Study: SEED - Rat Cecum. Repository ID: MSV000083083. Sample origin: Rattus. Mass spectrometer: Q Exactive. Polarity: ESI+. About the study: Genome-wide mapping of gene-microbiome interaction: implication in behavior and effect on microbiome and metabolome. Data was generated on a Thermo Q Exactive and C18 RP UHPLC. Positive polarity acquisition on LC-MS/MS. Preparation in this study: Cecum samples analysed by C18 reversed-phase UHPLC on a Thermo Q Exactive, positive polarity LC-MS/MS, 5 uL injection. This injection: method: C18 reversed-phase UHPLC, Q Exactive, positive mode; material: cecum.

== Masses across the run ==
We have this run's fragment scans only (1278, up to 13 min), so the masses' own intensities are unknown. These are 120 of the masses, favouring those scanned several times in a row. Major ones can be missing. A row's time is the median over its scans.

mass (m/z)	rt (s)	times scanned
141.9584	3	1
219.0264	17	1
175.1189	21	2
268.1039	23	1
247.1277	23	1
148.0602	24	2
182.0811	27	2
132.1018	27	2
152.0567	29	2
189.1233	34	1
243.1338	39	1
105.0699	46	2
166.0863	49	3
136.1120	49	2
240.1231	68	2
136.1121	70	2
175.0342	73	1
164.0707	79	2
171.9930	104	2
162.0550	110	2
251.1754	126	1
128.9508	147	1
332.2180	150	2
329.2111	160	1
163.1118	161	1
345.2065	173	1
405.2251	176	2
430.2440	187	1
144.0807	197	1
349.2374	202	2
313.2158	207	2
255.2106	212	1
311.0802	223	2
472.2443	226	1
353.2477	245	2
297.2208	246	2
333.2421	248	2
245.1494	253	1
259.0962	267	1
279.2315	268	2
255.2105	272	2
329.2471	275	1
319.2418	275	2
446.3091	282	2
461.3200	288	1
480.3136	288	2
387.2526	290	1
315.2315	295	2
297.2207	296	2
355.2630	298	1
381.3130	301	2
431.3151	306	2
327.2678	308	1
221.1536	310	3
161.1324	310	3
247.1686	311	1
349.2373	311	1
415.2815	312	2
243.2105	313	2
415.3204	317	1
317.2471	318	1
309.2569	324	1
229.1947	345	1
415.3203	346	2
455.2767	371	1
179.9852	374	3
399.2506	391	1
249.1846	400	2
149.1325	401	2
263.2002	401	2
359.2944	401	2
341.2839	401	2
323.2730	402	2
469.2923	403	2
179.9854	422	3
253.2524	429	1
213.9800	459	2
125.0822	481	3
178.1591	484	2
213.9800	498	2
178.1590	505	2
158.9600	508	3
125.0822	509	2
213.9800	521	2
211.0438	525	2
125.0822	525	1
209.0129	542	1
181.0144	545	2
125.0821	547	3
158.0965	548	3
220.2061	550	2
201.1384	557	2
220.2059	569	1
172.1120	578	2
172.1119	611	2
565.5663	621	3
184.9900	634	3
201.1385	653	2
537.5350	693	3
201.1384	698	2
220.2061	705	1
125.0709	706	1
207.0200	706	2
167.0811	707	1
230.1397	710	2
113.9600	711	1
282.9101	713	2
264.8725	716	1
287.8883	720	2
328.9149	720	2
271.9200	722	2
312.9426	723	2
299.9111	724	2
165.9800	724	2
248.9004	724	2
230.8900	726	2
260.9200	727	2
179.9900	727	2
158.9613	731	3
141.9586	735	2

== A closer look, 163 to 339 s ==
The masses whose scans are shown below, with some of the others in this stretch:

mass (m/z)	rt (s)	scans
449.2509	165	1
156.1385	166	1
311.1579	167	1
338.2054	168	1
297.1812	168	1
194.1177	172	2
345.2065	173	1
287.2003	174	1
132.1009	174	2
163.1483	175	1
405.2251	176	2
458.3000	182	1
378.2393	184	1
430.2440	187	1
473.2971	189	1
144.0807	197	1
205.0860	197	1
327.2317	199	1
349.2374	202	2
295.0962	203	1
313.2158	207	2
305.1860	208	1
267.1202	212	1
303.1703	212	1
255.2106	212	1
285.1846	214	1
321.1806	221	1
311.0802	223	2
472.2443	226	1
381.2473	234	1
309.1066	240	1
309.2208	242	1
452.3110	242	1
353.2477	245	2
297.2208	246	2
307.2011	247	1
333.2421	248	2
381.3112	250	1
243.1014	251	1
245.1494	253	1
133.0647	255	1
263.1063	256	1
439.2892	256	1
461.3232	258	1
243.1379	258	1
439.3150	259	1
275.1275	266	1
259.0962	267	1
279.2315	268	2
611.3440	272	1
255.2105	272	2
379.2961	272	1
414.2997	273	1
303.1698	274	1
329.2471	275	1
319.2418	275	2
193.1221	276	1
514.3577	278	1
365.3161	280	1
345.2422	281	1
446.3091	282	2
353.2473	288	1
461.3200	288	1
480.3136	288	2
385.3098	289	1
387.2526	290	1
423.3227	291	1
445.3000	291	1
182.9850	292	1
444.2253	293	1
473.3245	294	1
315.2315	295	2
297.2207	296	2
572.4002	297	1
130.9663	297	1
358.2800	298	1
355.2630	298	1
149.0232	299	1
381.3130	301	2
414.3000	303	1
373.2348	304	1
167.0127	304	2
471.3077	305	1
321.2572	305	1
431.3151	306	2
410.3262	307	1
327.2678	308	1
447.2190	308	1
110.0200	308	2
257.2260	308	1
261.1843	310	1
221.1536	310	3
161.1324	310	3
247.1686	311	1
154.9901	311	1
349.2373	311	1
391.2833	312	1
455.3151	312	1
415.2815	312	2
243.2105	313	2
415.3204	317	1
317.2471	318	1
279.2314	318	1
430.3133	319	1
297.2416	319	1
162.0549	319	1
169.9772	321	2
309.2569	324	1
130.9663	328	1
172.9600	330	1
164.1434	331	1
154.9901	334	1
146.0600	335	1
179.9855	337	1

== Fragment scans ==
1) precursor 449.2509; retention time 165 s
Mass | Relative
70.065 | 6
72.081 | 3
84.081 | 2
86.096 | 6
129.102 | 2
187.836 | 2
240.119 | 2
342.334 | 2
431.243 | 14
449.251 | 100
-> By mass alone: 129.102 C6H13N2O+, 86.096 C5H12N+, 84.081 C5H10N+, 72.081 C4H10N+, 70.065 C4H8N+. No formula scored well. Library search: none.

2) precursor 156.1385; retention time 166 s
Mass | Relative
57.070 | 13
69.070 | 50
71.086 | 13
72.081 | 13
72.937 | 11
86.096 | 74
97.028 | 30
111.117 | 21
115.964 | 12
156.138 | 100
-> Tentatively the lipid FA 9:1 amide (C9H17NO, [M+H]+).
Annotated peaks: 57.070 C4H9+ (C5H9NO lost) | 69.070 C5H9+ (C4H9NO lost) | 71.086 C5H11+ (C4H7NO lost) | 72.081 C4H10N+ (C5H8O lost) | 86.096 C5H12N+ (C4H6O lost) | 111.117 C8H15+ (CH3NO lost) | 156.138 precursor

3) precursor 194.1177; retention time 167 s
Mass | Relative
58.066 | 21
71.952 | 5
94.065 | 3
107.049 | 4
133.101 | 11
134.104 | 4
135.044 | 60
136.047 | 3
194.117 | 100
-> [M]+ of C11H16NO2; best candidate, uncertain: (4-carboxyphenyl)methyl-trimethylazanium, C[N+](C)(C)Cc1ccc(C(=O)O)cc1.
Ranked candidates for C11H16NO2 [M]+: 55% (4-carboxyphenyl)methyl-trimethylazanium, C[N+](C)(C)Cc1ccc(C(=O)O)cc1 | 6% (3-carboxyphenyl)methyl-trimethylazanium, C[N+](C)(C)Cc1cccc(C(=O)O)c1 | 39% none of these
Annotated peaks: 58.066 C3H8N+ | 94.065 C6H8N+ | 107.049 C7H7O+ (C4H9NO lost) | 133.101 C10H13+ (CH3NO2 lost) | 135.044 C8H7O2+ (C3H9N lost) | 194.117 precursor

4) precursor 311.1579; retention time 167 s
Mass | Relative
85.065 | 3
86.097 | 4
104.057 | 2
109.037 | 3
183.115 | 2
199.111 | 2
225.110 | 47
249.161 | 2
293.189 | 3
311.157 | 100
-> By mass alone: 86.097 C5H12N+, 85.065 C5H9O+. No formula scored well. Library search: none.

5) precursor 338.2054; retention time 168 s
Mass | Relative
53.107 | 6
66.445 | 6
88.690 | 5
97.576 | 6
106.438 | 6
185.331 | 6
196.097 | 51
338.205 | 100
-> C15H29N3NaO4+; most likely C15H29N3O4 as [M+Na]+. No structure assigned. This scan alone may not settle the call.
Annotated peaks: 196.097 C10H14NO3+ | 338.205 precursor

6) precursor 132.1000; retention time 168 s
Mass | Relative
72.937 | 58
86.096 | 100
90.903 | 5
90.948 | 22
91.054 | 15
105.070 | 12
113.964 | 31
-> C6H14NO2+; most likely C6H13NO2 as [M+H]+. No structure assigned. Much of the strong signal is not assigned to this ion.

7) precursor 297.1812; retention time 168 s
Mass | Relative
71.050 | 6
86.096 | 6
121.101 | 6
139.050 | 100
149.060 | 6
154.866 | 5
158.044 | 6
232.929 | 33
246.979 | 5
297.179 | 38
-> C15H25N2O4+; most likely C15H24N2O4 as [M+H]+. No structure assigned. This scan alone may not settle the call.
Ranked candidates for C15H24N2O4 [M+H]+: 10% CCOC(=O)c1cnn(C)c1COC1CCCC(OC)C1 | 90% none of these
Annotated peaks: 71.050 C4H7O+ | 86.096 C5H12N+ | 121.101 C9H13+ | 139.050 C6H7N2O2+ | 149.060 C9H9O2+ | 158.044 C6H8NO4+ | 297.179 precursor

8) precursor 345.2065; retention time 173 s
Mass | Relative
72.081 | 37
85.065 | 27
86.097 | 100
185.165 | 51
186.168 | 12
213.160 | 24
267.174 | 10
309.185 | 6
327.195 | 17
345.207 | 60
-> Precursor loses H2O to 327.195. By mass alone: 86.097 C5H12N+, 85.065 C5H9O+, 72.081 C4H10N+. No formula scored well. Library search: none.

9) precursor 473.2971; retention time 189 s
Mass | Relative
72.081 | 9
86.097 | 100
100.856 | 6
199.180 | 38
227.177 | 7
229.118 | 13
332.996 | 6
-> C22H41N4O7+; most likely C22H40N4O7 as [M+H]+. No structure assigned.
Annotated peaks: 72.081 C4H10N+ | 86.097 C5H12N+ | 199.180 C11H23N2O+ | 229.118 C10H17N2O4+

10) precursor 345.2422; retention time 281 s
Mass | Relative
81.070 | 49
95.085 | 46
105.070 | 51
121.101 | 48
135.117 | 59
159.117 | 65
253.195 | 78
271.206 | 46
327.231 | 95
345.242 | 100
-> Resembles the [M+H-H2O]+ spectrum of ChenoDeoxyCholic acid (CC(CCC(=O)O)C1CCC2C3C(O)CC4CC(O)CCC4(C)C3CCC12C, m/z 375.2894); the precursor differs by -C2H6. 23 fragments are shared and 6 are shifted. That gives C22H33O3+. Treat the relationship as a lead only.
Annotated peaks: 81.070 C6H9+ | 95.085 C7H11+ | 105.070 C8H9+ | 121.101 C9H13+ | 135.117 C10H15+ | 159.117 C12H15+ | 327.231 C22H31O2+ (H2O lost) | 345.242 precursor

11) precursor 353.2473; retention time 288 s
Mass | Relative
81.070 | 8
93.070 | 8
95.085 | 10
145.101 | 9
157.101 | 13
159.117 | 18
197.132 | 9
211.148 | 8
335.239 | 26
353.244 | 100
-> By mass alone: 159.117 C12H15+, 157.101 C12H13+, 145.101 C11H13+, 95.085 C7H11+, 93.070 C7H9+, 81.070 C6H9+. No formula scored well. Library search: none.

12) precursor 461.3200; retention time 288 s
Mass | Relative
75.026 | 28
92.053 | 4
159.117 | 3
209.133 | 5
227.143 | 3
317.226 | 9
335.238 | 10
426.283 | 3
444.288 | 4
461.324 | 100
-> Precursor loses H2O + NH3 to 426.283. By mass alone: 159.117 C12H15+. No formula scored well. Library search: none.

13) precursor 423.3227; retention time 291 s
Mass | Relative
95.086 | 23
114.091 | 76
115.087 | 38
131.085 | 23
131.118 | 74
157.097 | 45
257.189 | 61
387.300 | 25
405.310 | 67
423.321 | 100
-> C24H43N2O4+; most likely C24H42N2O4 as [M+H]+. No structure assigned.
Annotated peaks: 95.086 C7H11+ | 114.091 C6H12NO+ | 115.087 C5H11N2O+ | 131.085 C10H11+ | 131.118 C6H15N2O+ | 157.097 C7H13N2O2+ | 387.300 C24H39N2O2+ (2 H2O lost) | 405.310 C24H41N2O3+ (H2O lost) | 423.321 precursor

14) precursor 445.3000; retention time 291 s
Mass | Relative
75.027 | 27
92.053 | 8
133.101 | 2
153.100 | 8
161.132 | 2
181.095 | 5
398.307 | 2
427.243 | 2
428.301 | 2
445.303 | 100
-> By mass alone: 161.132 C12H17+, 133.101 C10H13+. No formula scored well. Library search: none.

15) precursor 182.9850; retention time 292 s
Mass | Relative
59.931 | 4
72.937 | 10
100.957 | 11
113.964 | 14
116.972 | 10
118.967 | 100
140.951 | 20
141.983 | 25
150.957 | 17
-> Reads as inorganic or metal-containing ion.

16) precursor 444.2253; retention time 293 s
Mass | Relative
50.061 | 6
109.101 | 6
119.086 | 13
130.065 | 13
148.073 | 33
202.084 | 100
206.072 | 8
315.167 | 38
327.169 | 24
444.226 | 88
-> Tentative composition C25H31N3NaO3+.
Annotated peaks: 109.101 C8H13+ | 119.086 C9H11+ | 130.065 C9H8N+ | 148.073 C7H11NNaO+ | 202.084 C10H13NNaO2+ | 206.072 C13H8N3+ | 315.167 C16H24N2NaO3+ | 327.169 C17H24N2NaO3+ | 444.226 precursor

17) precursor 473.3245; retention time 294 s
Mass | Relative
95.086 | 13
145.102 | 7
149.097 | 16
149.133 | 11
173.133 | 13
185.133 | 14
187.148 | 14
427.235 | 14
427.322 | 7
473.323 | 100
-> By mass alone: 149.133 C11H17+, 95.086 C7H11+. No formula scored well. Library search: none.

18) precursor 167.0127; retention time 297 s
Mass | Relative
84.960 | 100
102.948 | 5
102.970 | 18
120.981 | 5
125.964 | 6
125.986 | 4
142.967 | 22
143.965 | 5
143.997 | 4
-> Reads as inorganic or metal-containing ion.

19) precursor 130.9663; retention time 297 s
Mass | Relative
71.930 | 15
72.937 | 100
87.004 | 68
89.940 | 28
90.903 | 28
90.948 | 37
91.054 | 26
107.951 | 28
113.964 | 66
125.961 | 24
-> Reads as inorganic or metal-containing ion.

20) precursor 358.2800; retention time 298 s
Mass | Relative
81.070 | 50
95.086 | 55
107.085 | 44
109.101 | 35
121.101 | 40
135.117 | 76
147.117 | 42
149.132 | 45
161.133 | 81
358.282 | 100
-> By mass alone: 149.132 C11H17+, 147.117 C11H15+, 135.117 C10H15+, 121.101 C9H13+, 109.101 C8H13+, 107.085 C8H11+, 95.086 C7H11+, 81.070 C6H9+. No formula scored well. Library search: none.

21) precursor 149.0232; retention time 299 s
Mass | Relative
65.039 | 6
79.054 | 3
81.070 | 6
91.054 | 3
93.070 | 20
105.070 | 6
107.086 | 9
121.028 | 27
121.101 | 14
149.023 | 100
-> The ion is C8H5O3+.

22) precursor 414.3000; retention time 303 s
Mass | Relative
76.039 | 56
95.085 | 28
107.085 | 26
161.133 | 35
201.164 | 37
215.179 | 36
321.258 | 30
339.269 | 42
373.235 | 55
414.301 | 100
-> [M+H-2H2O]+ of C26H43NO5; probably Glycohyodeoxycholic acid, CC(CCC(=O)NCC(=O)O)C1CCC2C3CC(O)C4CC(O)CCC4(C)C3CCC12C or a near isomer.
Ranked candidates: 12% Glycohyodeoxycholic acid, CC(CCC(=O)NCC(=O)O)C1CCC2C3CC(O)C4CC(O)CCC4(C)C3CCC12C as [M+H-2H2O]+ | 11% Glycoursodeoxycholic acid, CC(CCC(=O)NCC(=O)O)C1CCC2C3C(O)CC4CC(O)CCC4(C)C3CCC12C as [M+H-2H2O]+ | 4% CC(CCC(=O)NCC(=O)O)C1CCC2C3CC=C4CC(O)CCC4(C)C3CCC12C as [M+H-H2O]+ | 73% none of these
Annotated peaks: 76.039 C2H6NO2+ | 95.085 C7H11+ | 107.085 C8H11+ | 161.133 C12H17+ | 201.164 C15H21+ | 215.179 C16H23+ | 321.258 C24H33+ (C2H7NO3 lost) | 339.269 C24H35O+ (C2H5NO2 lost) | 414.301 precursor

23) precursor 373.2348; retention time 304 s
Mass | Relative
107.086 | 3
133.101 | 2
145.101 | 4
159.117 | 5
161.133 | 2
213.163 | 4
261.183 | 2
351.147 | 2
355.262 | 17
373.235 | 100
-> Tentative composition C21H34NaO4+. This scan alone may not settle the call.
Ranked candidates for C21H34O4 [M+Na]+: 11% Tetrahydrodeoxycortisol, CC12CCC(O)CC1CCC1C2CCC2(C)C1CCC2(O)C(=O)CO | 89% none of these
Annotated peaks: 107.086 C8H11+ | 133.101 C10H13+ | 145.101 C11H13+ | 159.117 C12H15+ | 161.133 C12H17+ | 213.163 C16H21+ | 373.235 precursor

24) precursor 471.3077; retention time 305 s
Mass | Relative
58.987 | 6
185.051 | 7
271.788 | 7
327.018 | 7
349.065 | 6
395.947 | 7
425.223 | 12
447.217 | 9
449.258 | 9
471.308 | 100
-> Tentative composition C27H44NaO5+. This scan alone may not settle the call.

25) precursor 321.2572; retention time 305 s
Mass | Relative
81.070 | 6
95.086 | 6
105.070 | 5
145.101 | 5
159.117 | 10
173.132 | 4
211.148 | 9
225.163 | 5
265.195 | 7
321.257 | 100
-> Tentative composition C24H33+. This scan alone may not settle the call.
Annotated peaks: 81.070 C6H9+ | 95.086 C7H11+ | 105.070 C8H9+ | 145.101 C11H13+ | 159.117 C12H15+ | 173.132 C13H17+ | 211.148 C16H19+ | 225.163 C17H21+ (C7H12 lost) | 265.195 C20H25+ (C4H8 lost) | 321.257 precursor

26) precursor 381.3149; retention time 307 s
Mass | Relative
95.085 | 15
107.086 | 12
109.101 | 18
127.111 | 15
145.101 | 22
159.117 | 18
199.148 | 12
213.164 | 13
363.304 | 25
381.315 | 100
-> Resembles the [M+H-H2O]+ spectrum of 24-oxocholesterol (LMST01010133) (CC(C)C(=O)CCC(C)C1CCC2C3CC=C4CC(O)CCC4(C)C3CCC12C, m/z 383.3308); the precursor differs by -H2. 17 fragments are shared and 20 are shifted. That gives C27H41O+. Treat the relationship as a lead only.
Annotated peaks: 95.085 C7H11+ | 107.086 C8H11+ | 109.101 C8H13+ | 127.111 C8H15O+ | 145.101 C11H13+ | 159.117 C12H15+ | 199.148 C15H19+ | 213.164 C16H21+ | 363.304 C27H39+ (H2O lost) | 381.315 precursor

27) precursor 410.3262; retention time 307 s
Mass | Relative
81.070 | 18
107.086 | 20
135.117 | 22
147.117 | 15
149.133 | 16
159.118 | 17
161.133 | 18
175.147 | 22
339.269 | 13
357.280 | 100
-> C24H44NO4+; most likely C24H40O4 as [M+NH4]+. No structure assigned. Class: Steroids and steroid derivatives.
Annotated peaks: 81.070 C6H9+ | 107.086 C8H11+ | 135.117 C10H15+ | 147.117 C11H15+ | 149.133 C11H17+ | 159.118 C12H15+ | 161.133 C12H17+ | 175.147 C13H19+ | 339.269 C24H35O+ | 357.280 C24H37O2+ (2 H2O + NH3 lost)

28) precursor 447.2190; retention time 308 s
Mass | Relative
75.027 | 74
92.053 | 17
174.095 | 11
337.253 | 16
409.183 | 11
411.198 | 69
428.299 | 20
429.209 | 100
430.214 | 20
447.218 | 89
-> Precursor loses H2O to 429.209, 2 H2O to 411.198. Candidate ion formulas, none certain: C25H35O5S+ 0.18. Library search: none.

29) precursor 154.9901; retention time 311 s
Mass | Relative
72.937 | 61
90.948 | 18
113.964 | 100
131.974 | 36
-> Reads as inorganic or metal-containing ion.

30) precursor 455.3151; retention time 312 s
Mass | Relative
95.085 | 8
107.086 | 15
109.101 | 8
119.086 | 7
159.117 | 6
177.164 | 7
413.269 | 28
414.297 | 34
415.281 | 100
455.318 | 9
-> The ion is C29H43O4+. This scan alone may not settle the call.

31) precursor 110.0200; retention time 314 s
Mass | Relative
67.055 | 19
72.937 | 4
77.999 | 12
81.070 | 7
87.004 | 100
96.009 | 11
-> Reads as inorganic or metal-containing ion. This scan alone may not settle the call.

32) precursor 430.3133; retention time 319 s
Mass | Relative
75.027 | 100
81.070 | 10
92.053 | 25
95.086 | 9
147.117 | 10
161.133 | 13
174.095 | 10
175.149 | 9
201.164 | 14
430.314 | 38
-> C27H44NOS+; most likely C27H47NO3S as [M+H-2H2O]+. No structure assigned.
Ranked candidates for C27H47NO3S [M+H-2H2O]+: 24% CSCCNC(=O)CCC(C)C1CCC2C3C(O)CC4CC(O)CCC4(C)C3CCC12C | 11% CSCCNC(=O)CCC(C)C1CCC2C3CC(O)C4CC(O)CCC4(C)C3CCC12C (in silico) | 4% CSCCNC(=O)CCC(C)C1CCC2C3CCC4CC(O)CCC4(C)C3CC(O)C12C | 61% none of these
Annotated peaks: 75.027 C3H7S+ | 81.070 C6H9+ | 92.053 C3H10NS+ | 95.086 C7H11+ | 147.117 C11H15+ | 161.133 C12H17+ | 174.095 C8H16NOS+ | 175.149 C13H19+ | 201.164 C15H21+ | 430.314 precursor

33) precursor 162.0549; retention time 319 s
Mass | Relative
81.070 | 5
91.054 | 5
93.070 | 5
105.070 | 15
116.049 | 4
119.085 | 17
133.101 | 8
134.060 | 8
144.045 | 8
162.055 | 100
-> C9H8NO2+; most likely C9H7NO2 as [M+H]+. No structure assigned.

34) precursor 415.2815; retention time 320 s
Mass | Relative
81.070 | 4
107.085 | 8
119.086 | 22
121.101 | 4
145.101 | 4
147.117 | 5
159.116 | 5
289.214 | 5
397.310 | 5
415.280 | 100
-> [M+Na]+ of C24H40O4; a weak lead is Deoxycholic acid, CC(CCC(=O)O)C1CCC2C3CCC4CC(O)CCC4(C)C3CC(O)C12C or something close to it. Class: Steroids and steroid derivatives.
Ranked candidates for C24H40O4 [M+Na]+: 11% 3-keto Petromyzonol, CC(CCCO)C1CCC2C3C(O)CC4CC(=O)CCC4(C)C3CC(O)C12C | 11% Deoxycholic acid, CC(CCC(=O)O)C1CCC2C3CCC4CC(O)CCC4(C)C3CC(O)C12C | 6% CC(CCC(=O)O)C1CCC2C3CCC4CC(O)CCC4(C)C3C(O)CC12C | 5% CC(CCC(=O)O)C1CCC2C3CCC4(O)CC(O)CCC4(C)C3CCC12C | 4% COC(=O)CC(C)C1CCC2C3C(O)CC4CC(O)CCC4(C)C3CCC12C | 63% none of these
Annotated peaks: 81.070 C6H9+ | 107.085 C8H11+ | 119.086 C9H11+ | 121.101 C9H13+ | 145.101 C11H13+ | 147.117 C11H15+ | 159.116 C12H15+ | 289.214 C17H30NaO2+ | 415.280 precursor

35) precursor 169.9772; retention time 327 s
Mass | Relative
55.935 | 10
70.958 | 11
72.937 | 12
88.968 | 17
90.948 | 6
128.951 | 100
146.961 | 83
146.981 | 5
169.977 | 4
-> Reads as inorganic or metal-containing ion.

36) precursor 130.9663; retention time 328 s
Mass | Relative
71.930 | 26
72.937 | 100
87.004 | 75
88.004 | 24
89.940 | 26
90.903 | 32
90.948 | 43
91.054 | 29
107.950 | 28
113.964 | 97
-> Reads as inorganic or metal-containing ion.

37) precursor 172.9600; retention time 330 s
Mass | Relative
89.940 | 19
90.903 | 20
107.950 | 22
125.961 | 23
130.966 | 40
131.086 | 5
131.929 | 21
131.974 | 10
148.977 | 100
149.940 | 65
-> Reads as inorganic or metal-containing ion.

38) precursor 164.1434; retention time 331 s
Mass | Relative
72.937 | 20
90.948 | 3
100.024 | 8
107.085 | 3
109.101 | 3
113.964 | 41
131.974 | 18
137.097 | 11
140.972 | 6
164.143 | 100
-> Reads as inorganic or metal-containing ion. This scan alone may not settle the call.

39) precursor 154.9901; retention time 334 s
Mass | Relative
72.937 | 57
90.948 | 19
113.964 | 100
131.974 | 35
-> Reads as inorganic or metal-containing ion.

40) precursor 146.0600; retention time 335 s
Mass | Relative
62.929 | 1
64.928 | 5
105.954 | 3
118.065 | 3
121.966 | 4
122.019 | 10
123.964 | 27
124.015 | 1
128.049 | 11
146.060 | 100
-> The ion is C9H8NO+.

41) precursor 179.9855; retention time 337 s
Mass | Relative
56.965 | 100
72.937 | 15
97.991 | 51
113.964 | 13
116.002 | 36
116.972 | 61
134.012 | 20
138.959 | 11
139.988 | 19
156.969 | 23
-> Reads as inorganic or metal-containing ion.

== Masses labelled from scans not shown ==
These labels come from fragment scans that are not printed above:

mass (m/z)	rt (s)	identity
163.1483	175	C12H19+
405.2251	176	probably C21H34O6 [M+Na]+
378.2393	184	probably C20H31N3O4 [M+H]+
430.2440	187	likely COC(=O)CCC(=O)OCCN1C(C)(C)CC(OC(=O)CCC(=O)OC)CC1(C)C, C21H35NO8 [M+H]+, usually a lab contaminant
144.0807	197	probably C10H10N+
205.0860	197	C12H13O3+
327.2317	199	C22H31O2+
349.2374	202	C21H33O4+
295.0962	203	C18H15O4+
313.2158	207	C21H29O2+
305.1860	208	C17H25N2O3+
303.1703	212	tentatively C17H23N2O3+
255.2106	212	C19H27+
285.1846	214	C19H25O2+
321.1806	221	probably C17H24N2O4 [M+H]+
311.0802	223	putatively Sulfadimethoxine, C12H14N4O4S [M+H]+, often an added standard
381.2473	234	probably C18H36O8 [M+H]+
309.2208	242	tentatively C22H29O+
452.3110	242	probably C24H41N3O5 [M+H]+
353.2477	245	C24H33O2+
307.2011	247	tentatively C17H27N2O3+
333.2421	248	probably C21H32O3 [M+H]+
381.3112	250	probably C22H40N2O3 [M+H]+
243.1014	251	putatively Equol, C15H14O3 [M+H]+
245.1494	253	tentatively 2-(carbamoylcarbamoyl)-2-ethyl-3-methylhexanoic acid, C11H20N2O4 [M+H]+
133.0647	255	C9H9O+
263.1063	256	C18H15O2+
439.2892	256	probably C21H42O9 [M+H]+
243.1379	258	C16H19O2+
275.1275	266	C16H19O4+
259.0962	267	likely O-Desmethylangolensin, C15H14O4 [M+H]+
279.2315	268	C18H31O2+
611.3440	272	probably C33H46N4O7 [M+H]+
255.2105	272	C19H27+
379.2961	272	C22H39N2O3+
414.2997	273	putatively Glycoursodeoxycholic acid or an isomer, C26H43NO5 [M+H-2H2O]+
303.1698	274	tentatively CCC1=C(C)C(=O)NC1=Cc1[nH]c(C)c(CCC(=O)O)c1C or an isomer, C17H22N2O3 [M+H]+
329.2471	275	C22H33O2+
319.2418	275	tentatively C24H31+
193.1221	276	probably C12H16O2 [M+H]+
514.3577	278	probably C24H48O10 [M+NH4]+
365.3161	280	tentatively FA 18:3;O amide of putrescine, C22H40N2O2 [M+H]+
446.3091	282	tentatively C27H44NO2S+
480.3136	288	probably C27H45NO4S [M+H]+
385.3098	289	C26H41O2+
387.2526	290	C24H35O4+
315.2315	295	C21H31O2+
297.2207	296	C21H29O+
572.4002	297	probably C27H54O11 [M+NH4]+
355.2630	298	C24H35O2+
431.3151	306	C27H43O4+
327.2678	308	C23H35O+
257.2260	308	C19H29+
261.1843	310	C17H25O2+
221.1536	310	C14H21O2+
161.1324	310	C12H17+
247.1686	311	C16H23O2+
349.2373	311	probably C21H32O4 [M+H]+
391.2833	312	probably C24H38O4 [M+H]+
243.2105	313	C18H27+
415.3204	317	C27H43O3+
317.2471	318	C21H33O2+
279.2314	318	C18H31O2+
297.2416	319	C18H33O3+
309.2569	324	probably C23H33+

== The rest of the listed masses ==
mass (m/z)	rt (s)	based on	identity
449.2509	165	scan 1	not assigned
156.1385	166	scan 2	tentatively FA 9:1 amide, C9H17NO [M+H]+
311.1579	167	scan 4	not assigned
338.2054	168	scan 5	probably C15H29N3O4 [M+Na]+
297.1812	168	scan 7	probably C15H24N2O4 [M+H]+
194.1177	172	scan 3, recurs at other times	tentatively (4-carboxyphenyl)methyl-trimethylazanium, C11H16NO2 [M]+, usually a lab contaminant (perhaps background, or a peak's tail)
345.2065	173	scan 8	not assigned
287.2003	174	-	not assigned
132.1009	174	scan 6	probably C6H13NO2 [M+H]+ (the spectrum may be mixed)
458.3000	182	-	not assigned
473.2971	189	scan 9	probably C22H40N4O7 [M+H]+
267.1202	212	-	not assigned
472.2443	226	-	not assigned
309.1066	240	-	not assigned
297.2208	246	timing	probably [M+H-2H2O]+ of the molecule that gives 333.2421 (C21H32O3)
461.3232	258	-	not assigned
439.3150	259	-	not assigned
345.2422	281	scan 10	C22H33O3+
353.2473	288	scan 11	not assigned
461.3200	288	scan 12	not assigned
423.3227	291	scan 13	probably C24H42N2O4 [M+H]+
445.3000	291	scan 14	not assigned
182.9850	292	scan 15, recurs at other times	probably an inorganic or metal-containing ion (perhaps background, or a peak's tail)
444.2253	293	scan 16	tentatively C25H31N3NaO3+
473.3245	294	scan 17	not assigned
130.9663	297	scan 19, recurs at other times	probably an inorganic or metal-containing ion (perhaps background, or a peak's tail)
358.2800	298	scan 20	not assigned
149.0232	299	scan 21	probably C8H5O3+
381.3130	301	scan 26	C27H41O+
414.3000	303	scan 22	likely Glycohyodeoxycholic acid or an isomer, C26H43NO5 [M+H-2H2O]+
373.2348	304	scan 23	tentatively C21H34NaO4+
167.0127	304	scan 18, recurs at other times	probably an inorganic or metal-containing ion (perhaps background, or a peak's tail)
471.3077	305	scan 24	tentatively C27H44NaO5+
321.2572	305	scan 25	tentatively C24H33+
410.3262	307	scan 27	probably C24H40O4 [M+NH4]+
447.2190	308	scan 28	not assigned
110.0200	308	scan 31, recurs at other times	probably an inorganic or metal-containing ion (perhaps background, or a peak's tail)
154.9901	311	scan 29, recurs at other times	probably an inorganic or metal-containing ion (perhaps background, or a peak's tail)
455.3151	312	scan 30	probably C29H43O4+
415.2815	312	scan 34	tentatively Deoxycholic acid or an isomer, C24H40O4 [M+Na]+
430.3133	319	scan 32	probably C27H47NO3S [M+H-2H2O]+
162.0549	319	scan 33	probably C9H7NO2 [M+H]+
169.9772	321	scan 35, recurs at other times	probably an inorganic or metal-containing ion (perhaps background, or a peak's tail)
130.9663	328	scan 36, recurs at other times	probably an inorganic or metal-containing ion (perhaps background, or a peak's tail)
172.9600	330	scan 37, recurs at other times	probably an inorganic or metal-containing ion (perhaps background, or a peak's tail)
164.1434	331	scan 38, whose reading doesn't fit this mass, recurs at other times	not assigned (perhaps background, or a peak's tail)
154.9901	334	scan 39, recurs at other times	probably an inorganic or metal-containing ion (perhaps background, or a peak's tail)
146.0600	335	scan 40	probably C9H8NO+
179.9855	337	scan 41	probably an inorganic or metal-containing ion

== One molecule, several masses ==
- At 248 s, 2 masses probably come from one molecule, C21H32O3: 333.2421 [M+H]+ and 297.2208 [M+H-2H2O]+.